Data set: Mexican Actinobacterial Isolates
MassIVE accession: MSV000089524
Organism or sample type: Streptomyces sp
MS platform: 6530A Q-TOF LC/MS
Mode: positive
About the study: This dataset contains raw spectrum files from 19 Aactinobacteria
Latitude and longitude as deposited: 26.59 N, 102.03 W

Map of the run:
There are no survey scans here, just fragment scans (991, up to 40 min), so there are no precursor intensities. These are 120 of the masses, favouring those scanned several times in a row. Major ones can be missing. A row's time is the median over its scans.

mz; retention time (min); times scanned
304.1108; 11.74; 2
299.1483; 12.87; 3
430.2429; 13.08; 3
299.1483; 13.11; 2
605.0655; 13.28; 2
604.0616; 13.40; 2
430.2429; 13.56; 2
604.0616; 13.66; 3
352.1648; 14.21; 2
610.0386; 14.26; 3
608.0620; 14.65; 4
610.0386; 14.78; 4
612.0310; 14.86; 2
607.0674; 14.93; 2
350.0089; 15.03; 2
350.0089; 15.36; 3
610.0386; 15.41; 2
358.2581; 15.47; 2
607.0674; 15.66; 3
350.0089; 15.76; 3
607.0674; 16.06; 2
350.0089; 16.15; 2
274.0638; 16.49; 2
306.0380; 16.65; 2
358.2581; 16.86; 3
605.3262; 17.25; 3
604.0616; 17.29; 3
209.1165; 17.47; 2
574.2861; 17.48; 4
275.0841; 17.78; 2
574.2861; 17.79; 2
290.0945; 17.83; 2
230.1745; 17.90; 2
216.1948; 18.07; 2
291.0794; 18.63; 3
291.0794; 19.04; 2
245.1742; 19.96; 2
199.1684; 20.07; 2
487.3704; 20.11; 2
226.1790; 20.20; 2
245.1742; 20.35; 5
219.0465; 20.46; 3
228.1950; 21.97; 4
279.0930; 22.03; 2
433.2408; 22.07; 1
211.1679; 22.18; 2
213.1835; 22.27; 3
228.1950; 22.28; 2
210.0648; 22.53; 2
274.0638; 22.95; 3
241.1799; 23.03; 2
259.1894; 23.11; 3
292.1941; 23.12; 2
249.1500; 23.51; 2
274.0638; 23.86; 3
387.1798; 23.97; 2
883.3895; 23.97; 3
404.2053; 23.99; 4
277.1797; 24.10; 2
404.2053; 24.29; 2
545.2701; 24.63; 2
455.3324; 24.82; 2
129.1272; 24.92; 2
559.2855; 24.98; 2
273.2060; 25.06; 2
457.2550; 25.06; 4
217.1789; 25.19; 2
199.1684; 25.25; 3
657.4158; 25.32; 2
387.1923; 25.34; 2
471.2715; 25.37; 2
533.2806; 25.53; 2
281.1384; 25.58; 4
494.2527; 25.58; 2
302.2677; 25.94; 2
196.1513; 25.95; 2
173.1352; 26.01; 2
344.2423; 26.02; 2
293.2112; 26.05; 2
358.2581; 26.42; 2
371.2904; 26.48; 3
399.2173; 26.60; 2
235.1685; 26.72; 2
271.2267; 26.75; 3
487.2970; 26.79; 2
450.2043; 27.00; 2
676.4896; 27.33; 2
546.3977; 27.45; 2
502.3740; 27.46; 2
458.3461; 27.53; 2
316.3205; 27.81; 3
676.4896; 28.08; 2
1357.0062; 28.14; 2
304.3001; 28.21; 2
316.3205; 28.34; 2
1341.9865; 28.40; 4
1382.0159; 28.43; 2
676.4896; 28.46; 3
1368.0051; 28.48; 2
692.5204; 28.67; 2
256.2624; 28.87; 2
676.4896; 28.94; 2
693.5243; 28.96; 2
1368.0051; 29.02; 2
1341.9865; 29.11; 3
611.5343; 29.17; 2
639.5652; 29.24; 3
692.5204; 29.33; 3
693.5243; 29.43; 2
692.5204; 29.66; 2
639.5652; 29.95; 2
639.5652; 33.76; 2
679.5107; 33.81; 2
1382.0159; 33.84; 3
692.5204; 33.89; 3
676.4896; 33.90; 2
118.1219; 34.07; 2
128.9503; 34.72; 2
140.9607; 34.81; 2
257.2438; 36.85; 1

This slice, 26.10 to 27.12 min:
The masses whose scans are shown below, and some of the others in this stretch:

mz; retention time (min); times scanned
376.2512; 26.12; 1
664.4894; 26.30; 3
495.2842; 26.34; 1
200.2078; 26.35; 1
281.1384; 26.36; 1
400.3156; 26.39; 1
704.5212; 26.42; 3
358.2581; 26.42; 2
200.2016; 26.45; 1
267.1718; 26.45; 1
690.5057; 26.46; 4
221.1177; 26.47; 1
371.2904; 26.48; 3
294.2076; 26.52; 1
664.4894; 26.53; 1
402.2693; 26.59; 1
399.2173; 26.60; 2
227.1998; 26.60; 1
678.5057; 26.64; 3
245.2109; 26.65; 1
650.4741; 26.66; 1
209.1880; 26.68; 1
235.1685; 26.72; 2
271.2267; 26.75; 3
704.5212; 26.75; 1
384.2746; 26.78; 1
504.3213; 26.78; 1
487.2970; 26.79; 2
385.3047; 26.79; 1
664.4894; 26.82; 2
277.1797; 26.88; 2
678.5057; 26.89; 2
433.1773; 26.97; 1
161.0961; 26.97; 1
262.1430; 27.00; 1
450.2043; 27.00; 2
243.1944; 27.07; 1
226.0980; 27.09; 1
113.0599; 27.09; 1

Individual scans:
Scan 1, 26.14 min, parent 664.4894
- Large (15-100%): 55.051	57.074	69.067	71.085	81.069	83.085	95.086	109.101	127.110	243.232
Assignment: Ion formula probably C35H71NO8P+. Likely class: Glycerophospholipids.
Peak assignments:
- 243.232 C15H31O2+
- 127.110 C8H15O+
- 109.101 C8H13+
- 95.086 C7H11+
- 83.085 C6H11+
- 81.069 C6H9+
- 71.085 C5H11+

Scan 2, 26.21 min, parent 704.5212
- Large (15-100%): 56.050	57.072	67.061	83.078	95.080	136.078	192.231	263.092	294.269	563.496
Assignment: Ion formula probably C38H75NO8P+. This scan alone may not settle the call. Much of the strong signal is not assigned to this ion.

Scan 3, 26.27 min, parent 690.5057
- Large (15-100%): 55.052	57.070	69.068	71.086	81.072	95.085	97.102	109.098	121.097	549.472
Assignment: [M+H]+ of PE 32:1, C37H72NO8P.
Peak assignments:
- 97.102 C7H13+
- 95.085 C7H11+
- 71.086 C5H11+
- 69.068 C5H9+
- 57.070 C4H9+

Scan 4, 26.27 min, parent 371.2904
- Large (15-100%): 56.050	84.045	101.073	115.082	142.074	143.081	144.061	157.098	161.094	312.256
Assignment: C20H39N2O4+; most likely C20H38N2O4 as [M+H]+. No structure assigned. This scan alone may not settle the call.
Possible structures for C20H38N2O4 [M+H]+ (probability):
- CCCCCCCCCCCCCC(=O)NC(CCCC(N)=O)C(=O)O (in silico): 0.14
- none of these: 0.86
Peak assignments:
- 312.256 C18H34NO3+ loss of C2H5NO
- 161.094 C6H13N2O3+
- 157.098 C7H13N2O2+
- 143.081 C6H11N2O2+
- 84.045 C4H6NO+
- 56.050 C3H6N+

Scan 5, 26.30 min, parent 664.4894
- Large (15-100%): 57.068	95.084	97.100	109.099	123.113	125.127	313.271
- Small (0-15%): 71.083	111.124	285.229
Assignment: The ion is C35H71NO8P+. Likely class: Glycerophospholipids.
Peak assignments:
- 313.271 C19H37O3+
- 97.100 C7H13+
- 95.084 C7H11+
- 57.068 C4H9+

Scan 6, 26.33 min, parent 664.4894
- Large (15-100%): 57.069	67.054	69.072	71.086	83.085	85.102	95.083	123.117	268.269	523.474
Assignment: PE 30:0, C35H70NO8P, [M+H]+; phosphatidylethanolamine by its class-specific fragments.
Peak assignments:
- 523.474 C33H63O4+
- 123.117 C9H15+
- 85.102 C6H13+
- 83.085 C6H11+
- 71.086 C5H11+
- 67.054 C5H7+
- 57.069 C4H9+

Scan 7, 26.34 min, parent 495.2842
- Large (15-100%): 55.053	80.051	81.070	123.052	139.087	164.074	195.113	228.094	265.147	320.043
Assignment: Low-mass fragments fit 80.051 C5H6N+, 55.053 C4H7+.

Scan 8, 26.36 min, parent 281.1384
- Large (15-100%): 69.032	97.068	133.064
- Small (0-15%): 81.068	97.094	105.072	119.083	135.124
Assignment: Ion formula probably C15H21O5+.
Peak assignments:
- 133.064 C9H9O+
- 81.068 C6H9+
- 69.032 C4H5O+

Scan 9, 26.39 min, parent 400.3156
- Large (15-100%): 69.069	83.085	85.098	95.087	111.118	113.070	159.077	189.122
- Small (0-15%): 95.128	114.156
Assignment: C21H42N3O4+; most likely C21H41N3O4 as [M+H]+. No structure assigned.
Peak assignments:
- 189.122 C8H17N2O3+
- 159.077 C6H11N2O3+
- 113.070 C5H9N2O+
- 111.118 C8H15+
- 95.087 C7H11+
- 83.085 C6H11+
- 69.069 C5H9+

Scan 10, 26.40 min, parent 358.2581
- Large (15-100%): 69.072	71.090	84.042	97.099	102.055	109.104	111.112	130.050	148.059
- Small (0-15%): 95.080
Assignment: Low-mass fragments fit 102.055 C4H8NO2+, 97.099 C7H13+, 69.072 C5H9+.

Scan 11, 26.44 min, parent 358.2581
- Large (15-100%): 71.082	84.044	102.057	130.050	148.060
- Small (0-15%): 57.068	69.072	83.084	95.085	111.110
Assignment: [M+H]+ of C19H35NO5; probably 2-(tetradecanoylamino)pentanedioic acid, CCCCCCCCCCCCCC(=O)NC(CCC(=O)O)C(=O)O or a near isomer. Likely class: Carboxylic acids and derivatives.
Peak assignments:
- 148.060 C5H10NO4+
- 130.050 C5H8NO3+
- 102.057 C4H8NO2+
- 95.085 C7H11+
- 84.044 C4H6NO+
- 83.084 C6H11+
- 57.068 C4H9+

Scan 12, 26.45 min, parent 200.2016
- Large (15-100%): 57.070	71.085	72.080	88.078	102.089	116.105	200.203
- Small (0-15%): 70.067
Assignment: The ion is C12H26NO+. Likely class: Fatty Acyls.
Peak assignments:
- 116.105 C6H14NO+ loss of C6H12
- 72.080 C4H10N+
- 71.085 C5H11+
- 70.067 C4H8N+
- 57.070 C4H9+

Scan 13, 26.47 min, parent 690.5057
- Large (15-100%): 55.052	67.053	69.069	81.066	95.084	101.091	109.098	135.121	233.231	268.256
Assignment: The ion is C37H73NO8P+. Much of the strong signal is not assigned to this ion.

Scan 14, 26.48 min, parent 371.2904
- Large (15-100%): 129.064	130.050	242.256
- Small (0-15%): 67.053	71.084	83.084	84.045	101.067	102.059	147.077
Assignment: C20H39N2O4+; most likely C20H38N2O4 as [M+H]+. No structure assigned. Likely class: Carboxylic acids and derivatives.
Possible structures for C20H38N2O4 [M+H]+ (probability):
- 5-amino-5-oxo-2-(pentadecanoylamino)pentanoic acid, CCCCCCCCCCCCCCC(=O)NC(CCC(N)=O)C(=O)O (in silico): 0.09
- none of these: 0.91
Peak assignments:
- 147.077 C5H11N2O3+
- 130.050 C5H8NO3+
- 129.064 C5H9N2O2+
- 84.045 C4H6NO+
- 83.084 C6H11+
- 67.053 C5H7+

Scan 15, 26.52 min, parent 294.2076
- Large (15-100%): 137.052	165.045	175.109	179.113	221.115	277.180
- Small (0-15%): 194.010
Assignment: Ion formula probably C17H28NO3+.
Peak assignments:
- 277.180 C17H25O3+ loss of NH3
- 221.115 C13H17O3+ loss of C4H11N

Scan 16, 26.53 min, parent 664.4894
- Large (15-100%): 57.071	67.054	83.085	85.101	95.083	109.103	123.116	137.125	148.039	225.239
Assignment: Probably PE 30:0, C35H70NO8P, as [M+H]+.
Peak assignments:
- 148.039 C8H6NO2+
- 123.116 C9H15+
- 109.103 C8H13+
- 95.083 C7H11+
- 85.101 C6H13+
- 83.085 C6H11+
- 67.054 C5H7+
- 57.071 C4H9+

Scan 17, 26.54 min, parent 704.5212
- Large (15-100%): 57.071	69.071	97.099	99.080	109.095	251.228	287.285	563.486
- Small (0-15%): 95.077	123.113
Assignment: Ion formula probably C38H75NO8P+. Likely class: Glycerophospholipids. This scan alone may not settle the call.
Peak assignments:
- 99.080 C6H11O+
- 97.099 C7H13+
- 69.071 C5H9+
- 57.071 C4H9+

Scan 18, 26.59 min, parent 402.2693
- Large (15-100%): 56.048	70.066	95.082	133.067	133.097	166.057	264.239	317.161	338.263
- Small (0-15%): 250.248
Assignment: Low-mass fragments fit 70.066 C4H8N+, 56.048 C3H6N+.

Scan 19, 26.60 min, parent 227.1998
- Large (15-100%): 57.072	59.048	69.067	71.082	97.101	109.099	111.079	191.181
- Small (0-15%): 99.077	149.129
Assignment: C14H27O2+; most likely C14H26O2 as [M+H]+. No structure assigned.
Peak assignments:
- 191.181 C14H23+ loss of 2 H2O
- 111.079 C7H11O+
- 109.099 C8H13+
- 97.101 C7H13+
- 59.048 C3H7O+
- 57.072 C4H9+

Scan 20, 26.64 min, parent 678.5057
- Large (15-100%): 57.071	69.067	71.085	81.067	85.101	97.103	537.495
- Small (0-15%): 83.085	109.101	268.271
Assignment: The ion is C36H73NO8P+. Likely class: Glycerophospholipids. This scan alone may not settle the call.
Peak assignments:
- 109.101 C8H13+
- 97.103 C7H13+
- 85.101 C6H13+
- 83.085 C6H11+
- 71.085 C5H11+
- 57.071 C4H9+

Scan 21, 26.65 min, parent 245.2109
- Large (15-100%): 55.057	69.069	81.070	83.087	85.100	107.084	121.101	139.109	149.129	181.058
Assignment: C14H29O3+; most likely C14H28O3 as [M+H]+. No structure assigned.
Possible structures for C14H28O3 [M+H]+ (probability):
- hydroxytetradecanoate, CCCCCCCCCCCC(O)CC(=O)O: 0.23
- 2-hydroxymyristate, CCCCCCCCCCCCC(O)C(=O)O: 0.09
- 14-hydroxytetradecanoate, O=C(O)CCCCCCCCCCCCCO: 0.07
- none of these: 0.61
Peak assignments:
- 121.101 C9H13+
- 107.084 C8H11+
- 85.100 C6H13+
- 83.087 C6H11+
- 81.070 C6H9+
- 69.069 C5H9+

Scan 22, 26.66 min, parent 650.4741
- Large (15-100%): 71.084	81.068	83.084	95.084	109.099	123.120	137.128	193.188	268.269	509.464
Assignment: Ion formula probably C34H69NO8P+. Much of the strong signal is not assigned to this ion.

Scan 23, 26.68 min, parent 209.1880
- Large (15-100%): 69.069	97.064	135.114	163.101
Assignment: Ion formula probably C14H25O+. This scan alone may not settle the call.
Peak assignments:
- 97.064 C6H9O+
- 69.069 C5H9+

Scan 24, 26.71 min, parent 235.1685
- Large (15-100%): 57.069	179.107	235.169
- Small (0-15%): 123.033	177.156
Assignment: C15H23O2+; most likely C15H22O2 as [M+H]+. No structure assigned.
Possible structures for C15H22O2 [M+H]+ (probability):
- 3,5-Ditert-butyl-4-hydroxybenzaldehyde, CC(C)(C)c1cc(C=O)cc(C(C)(C)C)c1O: 0.26
- none of these: 0.74
Peak assignments:
- 235.169 precursor
- 179.107 C11H15O2+ loss of C4H8
- 57.069 C4H9+

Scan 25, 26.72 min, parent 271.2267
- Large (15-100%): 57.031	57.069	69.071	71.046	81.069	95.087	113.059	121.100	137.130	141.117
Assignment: Ion formula probably C16H31O3+. This scan alone may not settle the call.
Possible structures for C16H30O3 [M+H]+ (probability):
- Malyngolide, CCCCCCCCCC1(CO)CCC(C)C(=O)O1: 0.05
- 10-keto palmitic acid, CCCCCCC(=O)CCCCCCCCC(=O)O: 0.03
- none of these: 0.92
Peak assignments:
- 121.100 C9H13+
- 113.059 C6H9O2+
- 95.087 C7H11+
- 81.069 C6H9+
- 69.071 C5H9+
- 57.069 C4H9+

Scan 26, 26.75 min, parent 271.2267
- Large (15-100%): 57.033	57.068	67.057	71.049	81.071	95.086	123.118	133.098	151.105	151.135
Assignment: Ion formula probably C16H31O3+.
Peak assignments:
- 123.118 C9H15+
- 95.086 C7H11+
- 81.071 C6H9+
- 71.049 C4H7O+
- 57.068 C4H9+
- 57.033 C3H5O+

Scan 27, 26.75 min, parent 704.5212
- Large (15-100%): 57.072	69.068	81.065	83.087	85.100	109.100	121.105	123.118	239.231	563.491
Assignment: The ion is C38H75NO8P+. Much of the strong signal is not assigned to this ion.

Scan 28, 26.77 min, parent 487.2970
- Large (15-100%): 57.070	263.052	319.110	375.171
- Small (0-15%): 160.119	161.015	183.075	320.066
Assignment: C29H44O4P+; most likely C29H43O4P as [M+H]+. No structure assigned.
Possible structures for C29H43O4P [M+H]+ (probability):
- CC(C)(C)c1cc2c(c(C(C)(C)C)c1)OP(=O)(O)Oc1c(cc(C(C)(C)C)cc1C(C)(C)C)C2: 0.53
- CC(C)(C)c1ccc2c(C(C)(C)C)c1Cc1c(C(C)(C)C)ccc(c1C(C)(C)C)OP(=O)(O)O2: 0.04
- COP1(=O)Oc2c(cc(C(C)(C)C)cc2C(C)(C)C)-c2cc(C(C)(C)C)cc(C(C)(C)C)c2O1: 0.04
- CC(C)(C)c1cc2c(c(C(C)(C)C)c1)Cc1c(cc(C(C)(C)C)cc1C(C)(C)C)OP(=O)(O)O2: 0.04
- none of these: 0.35
Peak assignments:
- 375.171 C21H28O4P+
- 319.110 C17H20O4P+
- 57.070 C4H9+

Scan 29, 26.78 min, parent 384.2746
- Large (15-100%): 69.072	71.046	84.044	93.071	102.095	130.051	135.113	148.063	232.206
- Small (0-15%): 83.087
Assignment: The ion is C21H38NO5+.
Peak assignments:
- 232.206 C16H26N+
- 130.051 C5H8NO3+
- 93.071 C7H9+
- 84.044 C4H6NO+
- 69.072 C5H9+

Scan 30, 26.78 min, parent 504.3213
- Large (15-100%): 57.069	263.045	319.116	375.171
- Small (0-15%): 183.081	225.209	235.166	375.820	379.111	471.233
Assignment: Elutes with scan 28, and the two masses fit one molecule, C29H43O4P, as [M+H]+ there and [M+NH4]+ here. Tentatively CC(C)(C)c1cc2c(c(C(C)(C)C)c1)OP(=O)(O)Oc1c(cc(C(C)(C)C)cc1C(C)(C)C)C2 (C29H43O4P, [M+NH4]+). This scan alone may not settle the call.
Possible structures for C29H43O4P [M+NH4]+ (probability):
- CC(C)(C)c1cc2c(c(C(C)(C)C)c1)OP(=O)(O)Oc1c(cc(C(C)(C)C)cc1C(C)(C)C)C2: 0.57
- none of these: 0.43
Peak assignments:
- 375.171 C21H28O4P+
- 263.045 C13H12O4P+
- 183.081 C13H11O+
- 57.069 C4H9+

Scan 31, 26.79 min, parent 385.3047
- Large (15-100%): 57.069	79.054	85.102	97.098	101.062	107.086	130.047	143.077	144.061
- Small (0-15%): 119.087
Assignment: Low-mass fragments fit 85.102 C6H13+, 57.069 C4H9+.

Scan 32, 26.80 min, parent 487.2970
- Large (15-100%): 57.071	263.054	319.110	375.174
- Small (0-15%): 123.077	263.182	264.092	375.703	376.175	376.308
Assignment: Comes out with scan 30, and the two masses fit one molecule, C29H43O4P, as [M+NH4]+ there and [M+H]+ here. The ion is then C29H44O4P+.
Possible structures for C29H43O4P [M+H]+ (probability):
- CC(C)(C)c1cc2c(c(C(C)(C)C)c1)OP(=O)(O)Oc1c(cc(C(C)(C)C)cc1C(C)(C)C)C2: 0.43
- CC(C)(C)c1ccc2c(C(C)(C)C)c1Cc1c(C(C)(C)C)ccc(c1C(C)(C)C)OP(=O)(O)O2: 0.03
- COP1(=O)Oc2c(cc(C(C)(C)C)cc2C(C)(C)C)-c2cc(C(C)(C)C)cc(C(C)(C)C)c2O1: 0.03
- CC(C)(C)c1cc2c(c(C(C)(C)C)c1)Cc1c(cc(C(C)(C)C)cc1C(C)(C)C)OP(=O)(O)O2: 0.03
- none of these: 0.48
Peak assignments:
- 375.174 C21H28O4P+
- 319.110 C17H20O4P+
- 57.071 C4H9+

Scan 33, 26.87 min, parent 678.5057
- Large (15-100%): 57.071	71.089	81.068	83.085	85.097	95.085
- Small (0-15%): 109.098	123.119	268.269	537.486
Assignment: Ion formula probably C36H73NO8P+. Likely class: Glycerophospholipids.
Peak assignments:
- 537.486 C34H65O4+
- 95.085 C7H11+
- 83.085 C6H11+
- 81.068 C6H9+
- 57.071 C4H9+

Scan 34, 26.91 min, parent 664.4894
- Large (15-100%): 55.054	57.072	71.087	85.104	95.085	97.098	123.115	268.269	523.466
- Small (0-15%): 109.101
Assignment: The ion is C35H71NO8P+. Much of the strong signal is not assigned to this ion.

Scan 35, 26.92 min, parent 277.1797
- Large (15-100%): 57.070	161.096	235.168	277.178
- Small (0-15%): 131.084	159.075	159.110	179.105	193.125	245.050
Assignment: C17H25O3+; most likely C17H24O3 as [M+H]+. No structure assigned.
Possible structures for C17H24O3 [M+H]+ (probability):
- (2,6-ditert-butyl-4-formylphenyl) acetate, CC(=O)Oc1c(C(C)(C)C)cc(C=O)cc1C(C)(C)C: 0.06
- (2,4-ditert-butyl-6-formylphenyl) acetate, CC(=O)Oc1c(C=O)cc(C(C)(C)C)cc1C(C)(C)C: 0.04
- (3,6-ditert-butyl-2-formylphenyl) acetate, CC(=O)Oc1c(C(C)(C)C)ccc(C(C)(C)C)c1C=O: 0.04
- none of these: 0.86
Peak assignments:
- 277.178 precursor
- 235.168 C15H23O2+ loss of C2H2O
- 179.105 C11H15O2+ loss of C6H10O
- 161.096 C11H13O+
- 131.084 C10H11+
- 57.070 C4H9+

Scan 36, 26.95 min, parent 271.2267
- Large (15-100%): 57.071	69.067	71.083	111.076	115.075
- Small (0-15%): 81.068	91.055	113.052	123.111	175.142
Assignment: Ion formula probably C16H31O3+.
Peak assignments:
- 115.075 C6H11O2+
- 91.055 C7H7+
- 57.071 C4H9+

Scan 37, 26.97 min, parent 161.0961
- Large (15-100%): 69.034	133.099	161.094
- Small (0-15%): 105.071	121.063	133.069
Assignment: C11H13O+; most likely C11H12O as [M+H]+. No structure assigned.

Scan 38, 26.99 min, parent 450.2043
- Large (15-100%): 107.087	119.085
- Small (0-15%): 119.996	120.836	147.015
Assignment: Formula candidates: C23H33NO6P+ 0.15. Low-mass fragments fit 107.087 C8H11+.

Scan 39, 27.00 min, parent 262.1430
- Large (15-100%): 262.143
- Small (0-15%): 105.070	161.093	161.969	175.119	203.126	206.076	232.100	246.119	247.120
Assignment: Ion formula probably C15H20NO3+. This ion alone may not settle the call.

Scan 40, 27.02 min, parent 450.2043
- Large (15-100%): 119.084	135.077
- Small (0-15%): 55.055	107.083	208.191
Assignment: Formula candidates: C25H28N3O5+ 0.10. Low-mass fragments fit 55.055 C4H7+.

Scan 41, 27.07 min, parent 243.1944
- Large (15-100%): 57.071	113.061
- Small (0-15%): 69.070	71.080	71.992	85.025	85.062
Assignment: Formula candidates: C14H27O3+ 0.51. The first would be C14H26O3 as [M+H]+. Assuming C14H27O3+: assigned product ions: 113.061 C6H9O2+, 69.070 C5H9+, 57.071 C4H9+.

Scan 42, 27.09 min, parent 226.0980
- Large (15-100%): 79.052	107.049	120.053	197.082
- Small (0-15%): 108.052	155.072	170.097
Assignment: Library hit: Drometrizole; C13H11N3O; [M+H]+; Cc1ccc(O)c(-n2nc3ccccc3n2)c1.
Peak assignments:
- 170.097 C12H12N+ loss of CN2O
- 107.049 C7H7O+ (*c1cc(C)ccc1O)

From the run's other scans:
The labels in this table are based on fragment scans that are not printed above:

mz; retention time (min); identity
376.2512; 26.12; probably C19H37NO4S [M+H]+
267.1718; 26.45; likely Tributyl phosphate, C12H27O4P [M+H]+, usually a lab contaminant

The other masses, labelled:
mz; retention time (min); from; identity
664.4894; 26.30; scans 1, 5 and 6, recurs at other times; PE 30:0, C35H70NO8P [M+H]+ (perhaps background, or a peak's tail)
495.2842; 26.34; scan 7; unknown
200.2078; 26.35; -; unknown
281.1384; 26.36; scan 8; tentatively C15H21O5+
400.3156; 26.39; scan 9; probably C21H41N3O4 [M+H]+
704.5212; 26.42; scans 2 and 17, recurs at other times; tentatively C38H75NO8P+ (the spectrum may be mixed) (perhaps background, or a peak's tail)
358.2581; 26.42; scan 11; likely 2-(tetradecanoylamino)pentanedioic acid or an isomer, C19H35NO5 [M+H]+
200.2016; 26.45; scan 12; C12H26NO+
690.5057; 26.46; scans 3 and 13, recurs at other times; PE 32:1, C37H72NO8P [M+H]+ (perhaps background, or a peak's tail)
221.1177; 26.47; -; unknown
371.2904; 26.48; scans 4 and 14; probably C20H38N2O4 [M+H]+
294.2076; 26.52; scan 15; tentatively C17H28NO3+
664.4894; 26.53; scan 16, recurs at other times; likely PE 30:0, C35H70NO8P [M+H]+ (perhaps background, or a peak's tail)
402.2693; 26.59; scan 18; unknown
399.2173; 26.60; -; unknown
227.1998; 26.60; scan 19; probably C14H26O2 [M+H]+
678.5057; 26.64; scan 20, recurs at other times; probably C36H73NO8P+ (perhaps background, or a peak's tail)
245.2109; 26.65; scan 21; probably C14H28O3 [M+H]+
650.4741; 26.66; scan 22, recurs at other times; tentatively C34H69NO8P+ (the spectrum may be mixed) (perhaps background, or a peak's tail)
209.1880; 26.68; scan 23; tentatively C14H25O+
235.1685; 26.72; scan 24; probably C15H22O2 [M+H]+
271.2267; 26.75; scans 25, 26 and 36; tentatively C16H31O3+
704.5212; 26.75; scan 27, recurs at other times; probably C38H75NO8P+ (the spectrum may be mixed) (perhaps background, or a peak's tail)
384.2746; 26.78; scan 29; C21H38NO5+
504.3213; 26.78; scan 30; tentatively CC(C)(C)c1cc2c(c(C(C)(C)C)c1)OP(=O)(O)Oc1c(cc(C(C)(C)C)cc1C(C)(C)C)C2, C29H43O4P [M+NH4]+, usually a lab contaminant
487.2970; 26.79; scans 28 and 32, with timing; probably [M+H]+ of the molecule that gives 504.3213 (C29H43O4P), usually a lab contaminant
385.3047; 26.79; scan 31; unknown
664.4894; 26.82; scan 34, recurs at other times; probably C35H71NO8P+ (the spectrum may be mixed) (perhaps background, or a peak's tail)
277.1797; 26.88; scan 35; probably C17H24O3 [M+H]+
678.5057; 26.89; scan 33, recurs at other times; tentatively C36H73NO8P+ (perhaps background, or a peak's tail)
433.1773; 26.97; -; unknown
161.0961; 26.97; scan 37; probably C11H12O [M+H]+
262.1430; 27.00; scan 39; tentatively C15H20NO3+
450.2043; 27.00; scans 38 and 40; unknown
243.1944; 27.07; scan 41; unknown
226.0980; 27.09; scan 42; putatively Drometrizole, C13H11N3O [M+H]+, usually a lab contaminant
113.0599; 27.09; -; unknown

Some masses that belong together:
- At 26.78 min, 2 masses probably come from one molecule, tentatively CC(C)(C)c1cc2c(c(C(C)(C)C)c1)OP(=O)(O)Oc1c(cc(C(C)(C)C)cc1C(C)(C)C)C2 (C29H43O4P), usually a lab contaminant: 504.3213 [M+NH4]+ and 487.2970 [M+H]+.